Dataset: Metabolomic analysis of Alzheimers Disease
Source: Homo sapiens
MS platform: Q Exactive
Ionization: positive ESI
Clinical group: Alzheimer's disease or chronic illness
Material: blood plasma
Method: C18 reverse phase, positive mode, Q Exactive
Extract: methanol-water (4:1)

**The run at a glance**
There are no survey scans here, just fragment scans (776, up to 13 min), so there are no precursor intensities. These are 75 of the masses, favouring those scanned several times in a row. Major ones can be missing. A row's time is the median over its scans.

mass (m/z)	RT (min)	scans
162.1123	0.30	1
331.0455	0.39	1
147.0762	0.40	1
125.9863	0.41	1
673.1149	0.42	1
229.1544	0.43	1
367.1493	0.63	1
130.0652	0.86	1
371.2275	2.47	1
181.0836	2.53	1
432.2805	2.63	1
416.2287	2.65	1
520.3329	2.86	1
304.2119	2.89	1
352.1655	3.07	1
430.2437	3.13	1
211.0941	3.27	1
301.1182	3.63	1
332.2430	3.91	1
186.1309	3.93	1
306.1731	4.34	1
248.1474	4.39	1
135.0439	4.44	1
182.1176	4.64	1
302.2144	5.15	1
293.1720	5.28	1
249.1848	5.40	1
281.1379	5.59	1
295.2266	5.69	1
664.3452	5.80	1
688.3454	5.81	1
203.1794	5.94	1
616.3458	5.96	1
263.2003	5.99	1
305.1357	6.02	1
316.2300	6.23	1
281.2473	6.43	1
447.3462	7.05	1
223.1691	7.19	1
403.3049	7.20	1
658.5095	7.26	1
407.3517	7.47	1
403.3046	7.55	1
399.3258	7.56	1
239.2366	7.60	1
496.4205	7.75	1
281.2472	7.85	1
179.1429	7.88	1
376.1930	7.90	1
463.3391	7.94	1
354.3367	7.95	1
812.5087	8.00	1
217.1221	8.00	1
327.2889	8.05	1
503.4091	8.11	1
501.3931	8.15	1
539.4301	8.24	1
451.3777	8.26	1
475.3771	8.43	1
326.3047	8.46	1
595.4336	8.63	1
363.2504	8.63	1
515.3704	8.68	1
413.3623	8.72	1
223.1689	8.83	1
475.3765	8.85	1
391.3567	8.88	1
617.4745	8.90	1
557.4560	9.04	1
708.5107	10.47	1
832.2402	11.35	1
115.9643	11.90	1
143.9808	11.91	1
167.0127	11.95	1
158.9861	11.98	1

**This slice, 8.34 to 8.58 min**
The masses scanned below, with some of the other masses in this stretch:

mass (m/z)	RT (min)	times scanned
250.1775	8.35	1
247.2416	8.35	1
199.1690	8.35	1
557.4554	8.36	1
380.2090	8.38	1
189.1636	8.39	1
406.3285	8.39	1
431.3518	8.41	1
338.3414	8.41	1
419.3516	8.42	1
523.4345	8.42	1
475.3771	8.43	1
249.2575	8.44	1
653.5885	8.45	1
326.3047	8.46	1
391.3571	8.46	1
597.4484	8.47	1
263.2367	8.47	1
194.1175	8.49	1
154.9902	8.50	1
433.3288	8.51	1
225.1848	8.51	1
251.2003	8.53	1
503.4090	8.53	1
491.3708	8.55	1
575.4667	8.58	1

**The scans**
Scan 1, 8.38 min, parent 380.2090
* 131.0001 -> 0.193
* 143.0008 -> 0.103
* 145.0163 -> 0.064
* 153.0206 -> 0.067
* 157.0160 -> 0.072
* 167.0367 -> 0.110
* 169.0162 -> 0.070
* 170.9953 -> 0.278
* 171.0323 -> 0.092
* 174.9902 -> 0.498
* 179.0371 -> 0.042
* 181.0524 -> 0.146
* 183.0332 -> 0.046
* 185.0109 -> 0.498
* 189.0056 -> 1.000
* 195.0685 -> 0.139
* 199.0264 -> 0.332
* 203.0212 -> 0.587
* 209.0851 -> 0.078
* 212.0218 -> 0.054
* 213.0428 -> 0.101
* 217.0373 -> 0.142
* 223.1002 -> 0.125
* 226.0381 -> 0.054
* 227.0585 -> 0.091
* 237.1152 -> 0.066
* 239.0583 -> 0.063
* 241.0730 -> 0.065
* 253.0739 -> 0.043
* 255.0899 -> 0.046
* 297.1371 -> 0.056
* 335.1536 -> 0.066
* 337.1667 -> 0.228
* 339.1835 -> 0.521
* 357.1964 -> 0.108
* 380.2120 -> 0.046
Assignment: Likely metal adduct ion. Estimated probability 0.87.

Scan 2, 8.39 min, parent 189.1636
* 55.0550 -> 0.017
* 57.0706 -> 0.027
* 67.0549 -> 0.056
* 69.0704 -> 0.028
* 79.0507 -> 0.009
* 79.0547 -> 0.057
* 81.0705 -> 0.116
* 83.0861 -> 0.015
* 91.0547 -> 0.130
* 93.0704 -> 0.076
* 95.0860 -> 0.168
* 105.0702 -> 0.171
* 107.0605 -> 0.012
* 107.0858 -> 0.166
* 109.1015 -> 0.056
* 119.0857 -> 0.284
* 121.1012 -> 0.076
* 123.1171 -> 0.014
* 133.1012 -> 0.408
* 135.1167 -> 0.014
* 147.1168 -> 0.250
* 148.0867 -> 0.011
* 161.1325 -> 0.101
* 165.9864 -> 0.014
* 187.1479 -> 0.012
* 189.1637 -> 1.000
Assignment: Composition C14H21+; not identified further. Estimated probability 1.00.
Peaks:
  55.0550 = C4H7+
  57.0706 = C4H9+
  67.0549 = C5H7+
  69.0704 = C5H9+
  79.0547 = C6H7+
  81.0705 = C6H9+
  91.0547 = C7H7+
  93.0704 = C7H9+
  95.0860 = C7H11+
  105.0702 = C8H9+
  107.0858 = C8H11+
  109.1015 = C8H13+
  119.0857 = C9H11+
  121.1012 = C9H13+
  133.1012 = C10H13+
  147.1168 = C11H15+
  161.1325 = C12H17+
  189.1637 = precursor
Chance of each structure for C14H22O [M+H-H2O]+:
  C=C(C)C1CCC2(C)CCC(O)C=C2C1: 9%
  CC1(O)CCC2C=CCC3C(C21)C3(C)C (in silico): 3%
  CC1=CC2(C=CC(C)O2)C(C(C)C)CC1: 3%
  none of these: 85%

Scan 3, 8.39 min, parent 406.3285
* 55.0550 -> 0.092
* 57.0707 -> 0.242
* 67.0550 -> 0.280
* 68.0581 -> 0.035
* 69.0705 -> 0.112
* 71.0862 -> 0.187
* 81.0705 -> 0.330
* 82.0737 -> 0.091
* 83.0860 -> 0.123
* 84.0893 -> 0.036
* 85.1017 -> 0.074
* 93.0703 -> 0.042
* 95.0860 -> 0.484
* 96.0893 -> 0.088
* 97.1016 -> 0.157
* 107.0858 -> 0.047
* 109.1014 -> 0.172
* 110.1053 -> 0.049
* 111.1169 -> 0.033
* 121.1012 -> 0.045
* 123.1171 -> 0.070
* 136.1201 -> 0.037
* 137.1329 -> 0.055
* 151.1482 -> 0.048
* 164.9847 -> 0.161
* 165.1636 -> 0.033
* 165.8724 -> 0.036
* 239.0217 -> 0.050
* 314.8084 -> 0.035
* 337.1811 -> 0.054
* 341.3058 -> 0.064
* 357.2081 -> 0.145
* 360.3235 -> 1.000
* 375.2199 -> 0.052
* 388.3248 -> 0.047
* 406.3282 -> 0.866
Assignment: Tentative composition C23H45NNaO3+. Another ion of the same compound would help confirm this. Estimated probability 0.77.
Peaks:
  55.0550 = C4H7+
  57.0707 = C4H9+
  67.0550 = C5H7+
  69.0705 = C5H9+
  71.0862 = C5H11+
  81.0705 = C6H9+
  83.0860 = C6H11+
  85.1017 = C6H13+
  93.0703 = C7H9+
  95.0860 = C7H11+
  97.1016 = C7H13+
  107.0858 = C8H11+
  109.1014 = C8H13+
  121.1012 = C9H13+
  123.1171 = C9H15+
  137.1329 = C10H17+
  151.1482 = C11H19+
  341.3058 = C21H41O3+
  406.3282 = precursor

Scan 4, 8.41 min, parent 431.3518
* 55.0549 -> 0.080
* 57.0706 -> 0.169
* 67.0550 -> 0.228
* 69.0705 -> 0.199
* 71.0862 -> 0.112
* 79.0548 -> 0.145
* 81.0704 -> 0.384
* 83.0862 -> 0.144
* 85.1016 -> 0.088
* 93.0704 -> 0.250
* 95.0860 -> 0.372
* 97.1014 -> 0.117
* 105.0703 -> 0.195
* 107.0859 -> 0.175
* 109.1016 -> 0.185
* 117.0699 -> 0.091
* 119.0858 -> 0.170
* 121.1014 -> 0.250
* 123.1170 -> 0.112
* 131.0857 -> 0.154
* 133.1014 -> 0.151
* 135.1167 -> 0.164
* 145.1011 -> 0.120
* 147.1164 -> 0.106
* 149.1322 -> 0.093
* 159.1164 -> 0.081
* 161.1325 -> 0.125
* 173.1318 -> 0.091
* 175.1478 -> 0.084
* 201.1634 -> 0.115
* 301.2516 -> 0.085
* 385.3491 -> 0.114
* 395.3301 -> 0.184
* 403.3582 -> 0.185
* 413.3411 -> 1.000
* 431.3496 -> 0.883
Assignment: Mass differences fit CO to 403.3582. Fragments with one fitting formula: 161.1325 C12H17+, 133.1014 C10H13+, 131.0857 C10H11+, 123.1170 C9H15+, 121.1014 C9H13+, 119.0858 C9H11+, 117.0699 C9H9+, 109.1016 C8H13+, 107.0859 C8H11+, 105.0703 C8H9+, 97.1014 C7H13+, 95.0860 C7H11+, 93.0704 C7H9+, 85.1016 C6H13+, 83.0862 C6H11+, 81.0704 C6H9+, 79.0548 C6H7+, 71.0862 C5H11+, 69.0705 C5H9+. Formula: undetermined. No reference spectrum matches.

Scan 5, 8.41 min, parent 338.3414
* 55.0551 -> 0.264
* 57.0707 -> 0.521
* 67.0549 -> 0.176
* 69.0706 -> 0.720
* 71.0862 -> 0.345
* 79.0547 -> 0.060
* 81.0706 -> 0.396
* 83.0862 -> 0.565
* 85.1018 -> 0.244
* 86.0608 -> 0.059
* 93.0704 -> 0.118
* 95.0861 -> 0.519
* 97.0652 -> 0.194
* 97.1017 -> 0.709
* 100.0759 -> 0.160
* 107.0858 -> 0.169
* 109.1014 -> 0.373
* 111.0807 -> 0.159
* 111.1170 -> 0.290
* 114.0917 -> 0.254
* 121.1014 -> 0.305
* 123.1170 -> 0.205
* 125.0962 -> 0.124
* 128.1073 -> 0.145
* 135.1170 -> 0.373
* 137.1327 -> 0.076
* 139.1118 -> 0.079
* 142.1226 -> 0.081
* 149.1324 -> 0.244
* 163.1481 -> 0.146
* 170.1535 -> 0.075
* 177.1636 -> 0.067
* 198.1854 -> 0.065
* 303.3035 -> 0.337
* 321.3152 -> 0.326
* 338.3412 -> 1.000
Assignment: Likely formula C22H43NO ([M+H]+, ion C22H44NO+). Estimated probability 0.94. Likely class: Fatty Acyls.
Peaks:
  55.0551 = C4H7+
  57.0707 = C4H9+
  67.0549 = C5H7+
  69.0706 = C5H9+
  71.0862 = C5H11+
  79.0547 = C6H7+
  81.0706 = C6H9+
  83.0862 = C6H11+
  85.1018 = C6H13+
  86.0608 = C4H8NO+
  93.0704 = C7H9+
  95.0861 = C7H11+
  97.0652 = C6H9O+
  97.1017 = C7H13+
  100.0759 = C5H10NO+
  107.0858 = C8H11+
  109.1014 = C8H13+
  111.0807 = C7H11O+
  111.1170 = C8H15+
  114.0917 = C6H12NO+
  121.1014 = C9H13+
  123.1170 = C9H15+
  125.0962 = C8H13O+
  128.1073 = C7H14NO+
  135.1170 = C10H15+
  137.1327 = C10H17+
  139.1118 = C9H15O+
  142.1226 = C8H16NO+
  149.1324 = C11H17+
  163.1481 = C12H19+
  170.1535 = C10H20NO+
  177.1636 = C13H21+
  198.1854 = C12H24NO+
  321.3152 = C22H41O+
  338.3412 = precursor

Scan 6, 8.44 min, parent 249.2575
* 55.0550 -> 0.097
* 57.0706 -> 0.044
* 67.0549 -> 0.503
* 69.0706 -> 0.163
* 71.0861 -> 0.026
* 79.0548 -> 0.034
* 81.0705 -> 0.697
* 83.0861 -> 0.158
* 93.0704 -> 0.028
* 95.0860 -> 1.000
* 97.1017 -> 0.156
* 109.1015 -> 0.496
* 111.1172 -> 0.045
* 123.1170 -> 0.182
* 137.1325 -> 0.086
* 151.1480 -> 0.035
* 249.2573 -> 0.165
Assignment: Composition C18H33+; not identified further. Estimated probability 1.00.
Peaks:
  55.0550 = C4H7+
  57.0706 = C4H9+
  67.0549 = C5H7+
  69.0706 = C5H9+
  81.0705 = C6H9+
  83.0861 = C6H11+
  95.0860 = C7H11+
  97.1017 = C7H13+
  109.1015 = C8H13+
  111.1172 = C8H15+
  123.1170 = C9H15+
  137.1325 = C10H17+
  249.2573 = precursor

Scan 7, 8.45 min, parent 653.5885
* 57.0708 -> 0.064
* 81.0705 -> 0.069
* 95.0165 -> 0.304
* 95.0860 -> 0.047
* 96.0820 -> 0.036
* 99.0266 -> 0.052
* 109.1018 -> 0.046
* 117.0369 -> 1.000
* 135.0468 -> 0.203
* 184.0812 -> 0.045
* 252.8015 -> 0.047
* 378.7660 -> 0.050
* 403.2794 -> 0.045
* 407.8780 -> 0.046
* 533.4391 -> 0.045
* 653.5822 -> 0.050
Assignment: Fragments with one fitting formula: 81.0705 C6H9+. Ranked ion formulas (unconfirmed): C41H81O3S+ 0.20. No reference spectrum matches.

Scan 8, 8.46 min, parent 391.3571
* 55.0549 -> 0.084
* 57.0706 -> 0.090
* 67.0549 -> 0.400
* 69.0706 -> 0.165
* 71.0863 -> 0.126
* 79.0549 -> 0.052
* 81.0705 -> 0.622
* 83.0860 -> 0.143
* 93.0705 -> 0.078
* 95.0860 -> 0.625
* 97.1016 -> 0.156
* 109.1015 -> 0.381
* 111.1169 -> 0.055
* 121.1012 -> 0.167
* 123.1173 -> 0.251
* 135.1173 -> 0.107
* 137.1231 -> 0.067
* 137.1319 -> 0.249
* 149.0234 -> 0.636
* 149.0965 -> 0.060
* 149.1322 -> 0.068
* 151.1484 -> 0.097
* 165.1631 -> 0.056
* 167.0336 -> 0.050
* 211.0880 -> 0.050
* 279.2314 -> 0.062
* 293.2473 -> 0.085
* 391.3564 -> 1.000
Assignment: Composition C26H47O2+; not identified further. Estimated probability 0.98. Likely class: Fatty Acyls.
Peaks:
  55.0549 = C4H7+
  57.0706 = C4H9+
  67.0549 = C5H7+
  69.0706 = C5H9+
  71.0863 = C5H11+
  79.0549 = C6H7+
  81.0705 = C6H9+
  83.0860 = C6H11+
  93.0705 = C7H9+
  95.0860 = C7H11+
  97.1016 = C7H13+
  109.1015 = C8H13+
  111.1169 = C8H15+
  121.1012 = C9H13+
  123.1173 = C9H15+
  135.1173 = C10H15+
  137.1319 = C10H17+
  149.0965 = C10H13O+
  149.1322 = C11H17+
  151.1484 = C11H19+
  391.3564 = precursor

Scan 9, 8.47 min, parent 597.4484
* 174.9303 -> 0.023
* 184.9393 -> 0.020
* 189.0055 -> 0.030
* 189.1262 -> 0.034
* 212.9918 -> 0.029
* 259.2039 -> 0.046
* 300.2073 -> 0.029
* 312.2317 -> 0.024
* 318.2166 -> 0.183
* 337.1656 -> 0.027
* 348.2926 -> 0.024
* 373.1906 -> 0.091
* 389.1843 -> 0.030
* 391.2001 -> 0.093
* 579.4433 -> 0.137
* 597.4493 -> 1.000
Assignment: Tentative composition C36H62NaO5+. Another ion of the same compound would help confirm this.

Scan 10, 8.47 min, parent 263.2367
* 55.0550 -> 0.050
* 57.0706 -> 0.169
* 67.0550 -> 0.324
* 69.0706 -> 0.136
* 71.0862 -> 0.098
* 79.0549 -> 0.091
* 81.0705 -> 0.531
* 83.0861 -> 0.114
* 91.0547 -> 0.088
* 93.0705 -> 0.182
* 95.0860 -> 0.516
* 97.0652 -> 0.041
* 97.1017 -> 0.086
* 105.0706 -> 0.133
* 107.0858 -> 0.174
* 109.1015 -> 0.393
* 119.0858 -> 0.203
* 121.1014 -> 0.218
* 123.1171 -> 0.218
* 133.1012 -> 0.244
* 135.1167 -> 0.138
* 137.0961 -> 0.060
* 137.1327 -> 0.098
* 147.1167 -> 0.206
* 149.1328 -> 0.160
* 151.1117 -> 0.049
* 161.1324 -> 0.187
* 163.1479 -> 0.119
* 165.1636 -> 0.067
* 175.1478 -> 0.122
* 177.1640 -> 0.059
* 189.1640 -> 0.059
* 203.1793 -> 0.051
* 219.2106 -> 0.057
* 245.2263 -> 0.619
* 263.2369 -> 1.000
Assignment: Composition C18H31O+; not identified further. Estimated probability 1.00.
Peaks:
  55.0550 = C4H7+
  57.0706 = C4H9+
  67.0550 = C5H7+
  69.0706 = C5H9+
  71.0862 = C5H11+
  79.0549 = C6H7+
  81.0705 = C6H9+
  83.0861 = C6H11+
  91.0547 = C7H7+
  93.0705 = C7H9+
  95.0860 = C7H11+
  97.0652 = C6H9O+
  97.1017 = C7H13+
  105.0706 = C8H9+
  107.0858 = C8H11+
  109.1015 = C8H13+
  119.0858 = C9H11+
  121.1014 = C9H13+
  123.1171 = C9H15+
  133.1012 = C10H13+
  135.1167 = C10H15+
  137.0961 = C9H13O+
  137.1327 = C10H17+
  147.1167 = C11H15+
  149.1328 = C11H17+
  151.1117 = C10H15O+
  161.1324 = C12H17+
  163.1479 = C12H19+
  165.1636 = C12H21+
  175.1478 = C13H19+
  177.1640 = C13H21+
  189.1640 = C14H21+
  203.1793 = C15H23+
  219.2106 = C16H27+
  245.2263 = C18H29+
  263.2369 = precursor

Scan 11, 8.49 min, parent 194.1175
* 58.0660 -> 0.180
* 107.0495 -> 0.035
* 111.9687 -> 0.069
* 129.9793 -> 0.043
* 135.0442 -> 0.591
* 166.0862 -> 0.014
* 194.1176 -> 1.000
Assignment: Tentatively (4-carboxyphenyl)methyl-trimethylazanium, C[N+](C)(C)Cc1ccc(C(=O)O)cc1 (C11H16NO2, [M]+). Estimated probability 0.58.
Peaks:
  58.0660 = C3H8N+
  107.0495 = C7H7O+
  135.0442 = C8H7O2+
  194.1176 = precursor
Chance of each structure for C11H16NO2 [M]+:
  (4-carboxyphenyl)methyl-trimethylazanium, C[N+](C)(C)Cc1ccc(C(=O)O)cc1: 58%
  (3-carboxyphenyl)methyl-trimethylazanium, C[N+](C)(C)Cc1cccc(C(=O)O)c1: 6%
  none of these: 36%

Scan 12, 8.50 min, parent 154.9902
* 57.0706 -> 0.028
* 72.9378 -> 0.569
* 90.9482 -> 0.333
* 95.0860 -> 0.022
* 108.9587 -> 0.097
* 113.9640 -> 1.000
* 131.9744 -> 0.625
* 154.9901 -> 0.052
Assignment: Likely inorganic or metal-containing ion. Estimated probability 0.80.

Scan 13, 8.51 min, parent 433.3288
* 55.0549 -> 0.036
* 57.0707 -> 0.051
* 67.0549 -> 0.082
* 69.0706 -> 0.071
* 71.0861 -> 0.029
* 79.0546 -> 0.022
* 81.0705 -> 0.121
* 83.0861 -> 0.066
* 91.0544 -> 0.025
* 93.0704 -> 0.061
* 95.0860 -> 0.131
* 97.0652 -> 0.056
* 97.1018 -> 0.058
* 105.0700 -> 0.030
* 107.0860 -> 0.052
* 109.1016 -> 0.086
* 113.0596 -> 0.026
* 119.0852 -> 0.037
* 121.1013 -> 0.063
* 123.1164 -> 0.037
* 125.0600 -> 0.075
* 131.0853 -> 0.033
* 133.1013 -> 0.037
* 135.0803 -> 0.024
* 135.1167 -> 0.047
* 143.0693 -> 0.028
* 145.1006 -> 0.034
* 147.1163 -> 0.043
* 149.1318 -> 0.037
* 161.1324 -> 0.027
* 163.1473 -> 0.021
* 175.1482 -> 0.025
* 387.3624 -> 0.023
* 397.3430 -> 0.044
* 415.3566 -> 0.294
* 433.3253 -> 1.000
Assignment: Fragments with one fitting formula: 135.1167 C10H15+, 133.1013 C10H13+, 125.0600 C7H9O2+, 121.1013 C9H13+, 113.0596 C6H9O2+, 109.1016 C8H13+, 107.0860 C8H11+, 105.0700 C8H9+, 97.1018 C7H13+, 97.0652 C6H9O+, 95.0860 C7H11+, 93.0704 C7H9+, 91.0544 C7H7+, 83.0861 C6H11+, 81.0705 C6H9+, 79.0546 C6H7+, 71.0861 C5H11+, 69.0706 C5H9+, 67.0549 C5H7+, 55.0549 C4H7+. Formula: undetermined. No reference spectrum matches.

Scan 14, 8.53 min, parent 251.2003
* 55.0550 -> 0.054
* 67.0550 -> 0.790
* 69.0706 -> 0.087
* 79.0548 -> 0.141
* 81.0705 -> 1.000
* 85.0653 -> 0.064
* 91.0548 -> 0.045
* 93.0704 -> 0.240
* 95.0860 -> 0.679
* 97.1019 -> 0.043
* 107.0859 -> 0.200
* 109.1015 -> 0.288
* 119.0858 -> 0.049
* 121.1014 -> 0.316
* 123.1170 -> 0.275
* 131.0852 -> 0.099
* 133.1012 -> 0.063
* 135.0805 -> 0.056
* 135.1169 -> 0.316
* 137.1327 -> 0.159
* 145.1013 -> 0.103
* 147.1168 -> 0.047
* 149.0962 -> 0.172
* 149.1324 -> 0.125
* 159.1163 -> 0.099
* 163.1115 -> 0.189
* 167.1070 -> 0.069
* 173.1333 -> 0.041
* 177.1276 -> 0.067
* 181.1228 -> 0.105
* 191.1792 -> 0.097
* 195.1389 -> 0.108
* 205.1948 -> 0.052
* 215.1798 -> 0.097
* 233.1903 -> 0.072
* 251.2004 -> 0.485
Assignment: Composition C16H27O2+; not identified further. Estimated probability 1.00. Likely class: Fatty Acyls.
Peaks:
  55.0550 = C4H7+
  67.0550 = C5H7+
  69.0706 = C5H9+
  79.0548 = C6H7+
  81.0705 = C6H9+
  85.0653 = C5H9O+
  91.0548 = C7H7+
  93.0704 = C7H9+
  95.0860 = C7H11+
  97.1019 = C7H13+
  107.0859 = C8H11+
  109.1015 = C8H13+
  119.0858 = C9H11+
  121.1014 = C9H13+
  123.1170 = C9H15+
  131.0852 = C10H11+
  133.1012 = C10H13+
  135.0805 = C9H11O+
  135.1169 = C10H15+
  137.1327 = C10H17+
  147.1168 = C11H15+
  149.0962 = C10H13O+
  149.1324 = C11H17+
  163.1115 = C11H15O+
  167.1070 = C10H15O2+
  173.1333 = C13H17+
  177.1276 = C12H17O+
  181.1228 = C11H17O2+
  191.1792 = C14H23+
  195.1389 = C12H19O2+
  205.1948 = C15H25+
  215.1798 = C16H23+
  233.1903 = C16H25O+
  251.2004 = precursor

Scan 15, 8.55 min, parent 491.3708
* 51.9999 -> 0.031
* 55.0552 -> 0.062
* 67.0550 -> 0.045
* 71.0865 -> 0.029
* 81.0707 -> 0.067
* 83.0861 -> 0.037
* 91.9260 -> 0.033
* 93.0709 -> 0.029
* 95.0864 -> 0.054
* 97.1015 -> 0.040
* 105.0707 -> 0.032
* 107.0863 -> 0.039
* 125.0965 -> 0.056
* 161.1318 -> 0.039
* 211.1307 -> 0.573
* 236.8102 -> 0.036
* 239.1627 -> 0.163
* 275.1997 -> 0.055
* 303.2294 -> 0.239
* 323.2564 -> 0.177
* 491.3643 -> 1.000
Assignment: Fragments with one fitting formula: 125.0965 C8H13O+, 97.1015 C7H13+, 83.0861 C6H11+. Formula: undetermined. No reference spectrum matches.

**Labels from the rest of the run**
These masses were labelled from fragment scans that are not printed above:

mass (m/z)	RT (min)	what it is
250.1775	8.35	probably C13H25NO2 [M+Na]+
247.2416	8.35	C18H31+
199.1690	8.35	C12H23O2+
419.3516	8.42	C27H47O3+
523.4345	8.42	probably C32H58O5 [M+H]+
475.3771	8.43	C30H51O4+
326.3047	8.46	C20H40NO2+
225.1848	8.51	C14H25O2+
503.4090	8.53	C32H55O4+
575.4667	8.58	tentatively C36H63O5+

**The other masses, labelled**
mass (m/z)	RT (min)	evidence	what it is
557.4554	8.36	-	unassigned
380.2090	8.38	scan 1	probably a metal adduct ion
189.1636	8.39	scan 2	C14H21+
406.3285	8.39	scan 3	tentatively C23H45NNaO3+
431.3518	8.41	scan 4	unassigned
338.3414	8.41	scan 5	probably C22H43NO [M+H]+
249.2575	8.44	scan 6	C18H33+
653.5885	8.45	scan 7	unassigned
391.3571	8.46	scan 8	C26H47O2+
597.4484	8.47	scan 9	tentatively C36H62NaO5+
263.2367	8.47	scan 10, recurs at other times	C18H31O+ (perhaps background, or a peak's tail)
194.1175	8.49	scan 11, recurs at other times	tentatively (4-carboxyphenyl)methyl-trimethylazanium, C11H16NO2 [M]+, usually a lab contaminant (perhaps background, or a peak's tail)
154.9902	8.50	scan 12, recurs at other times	probably an inorganic or metal-containing ion (perhaps background, or a peak's tail)
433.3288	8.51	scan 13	unassigned
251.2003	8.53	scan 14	C16H27O2+
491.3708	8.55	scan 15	unassigned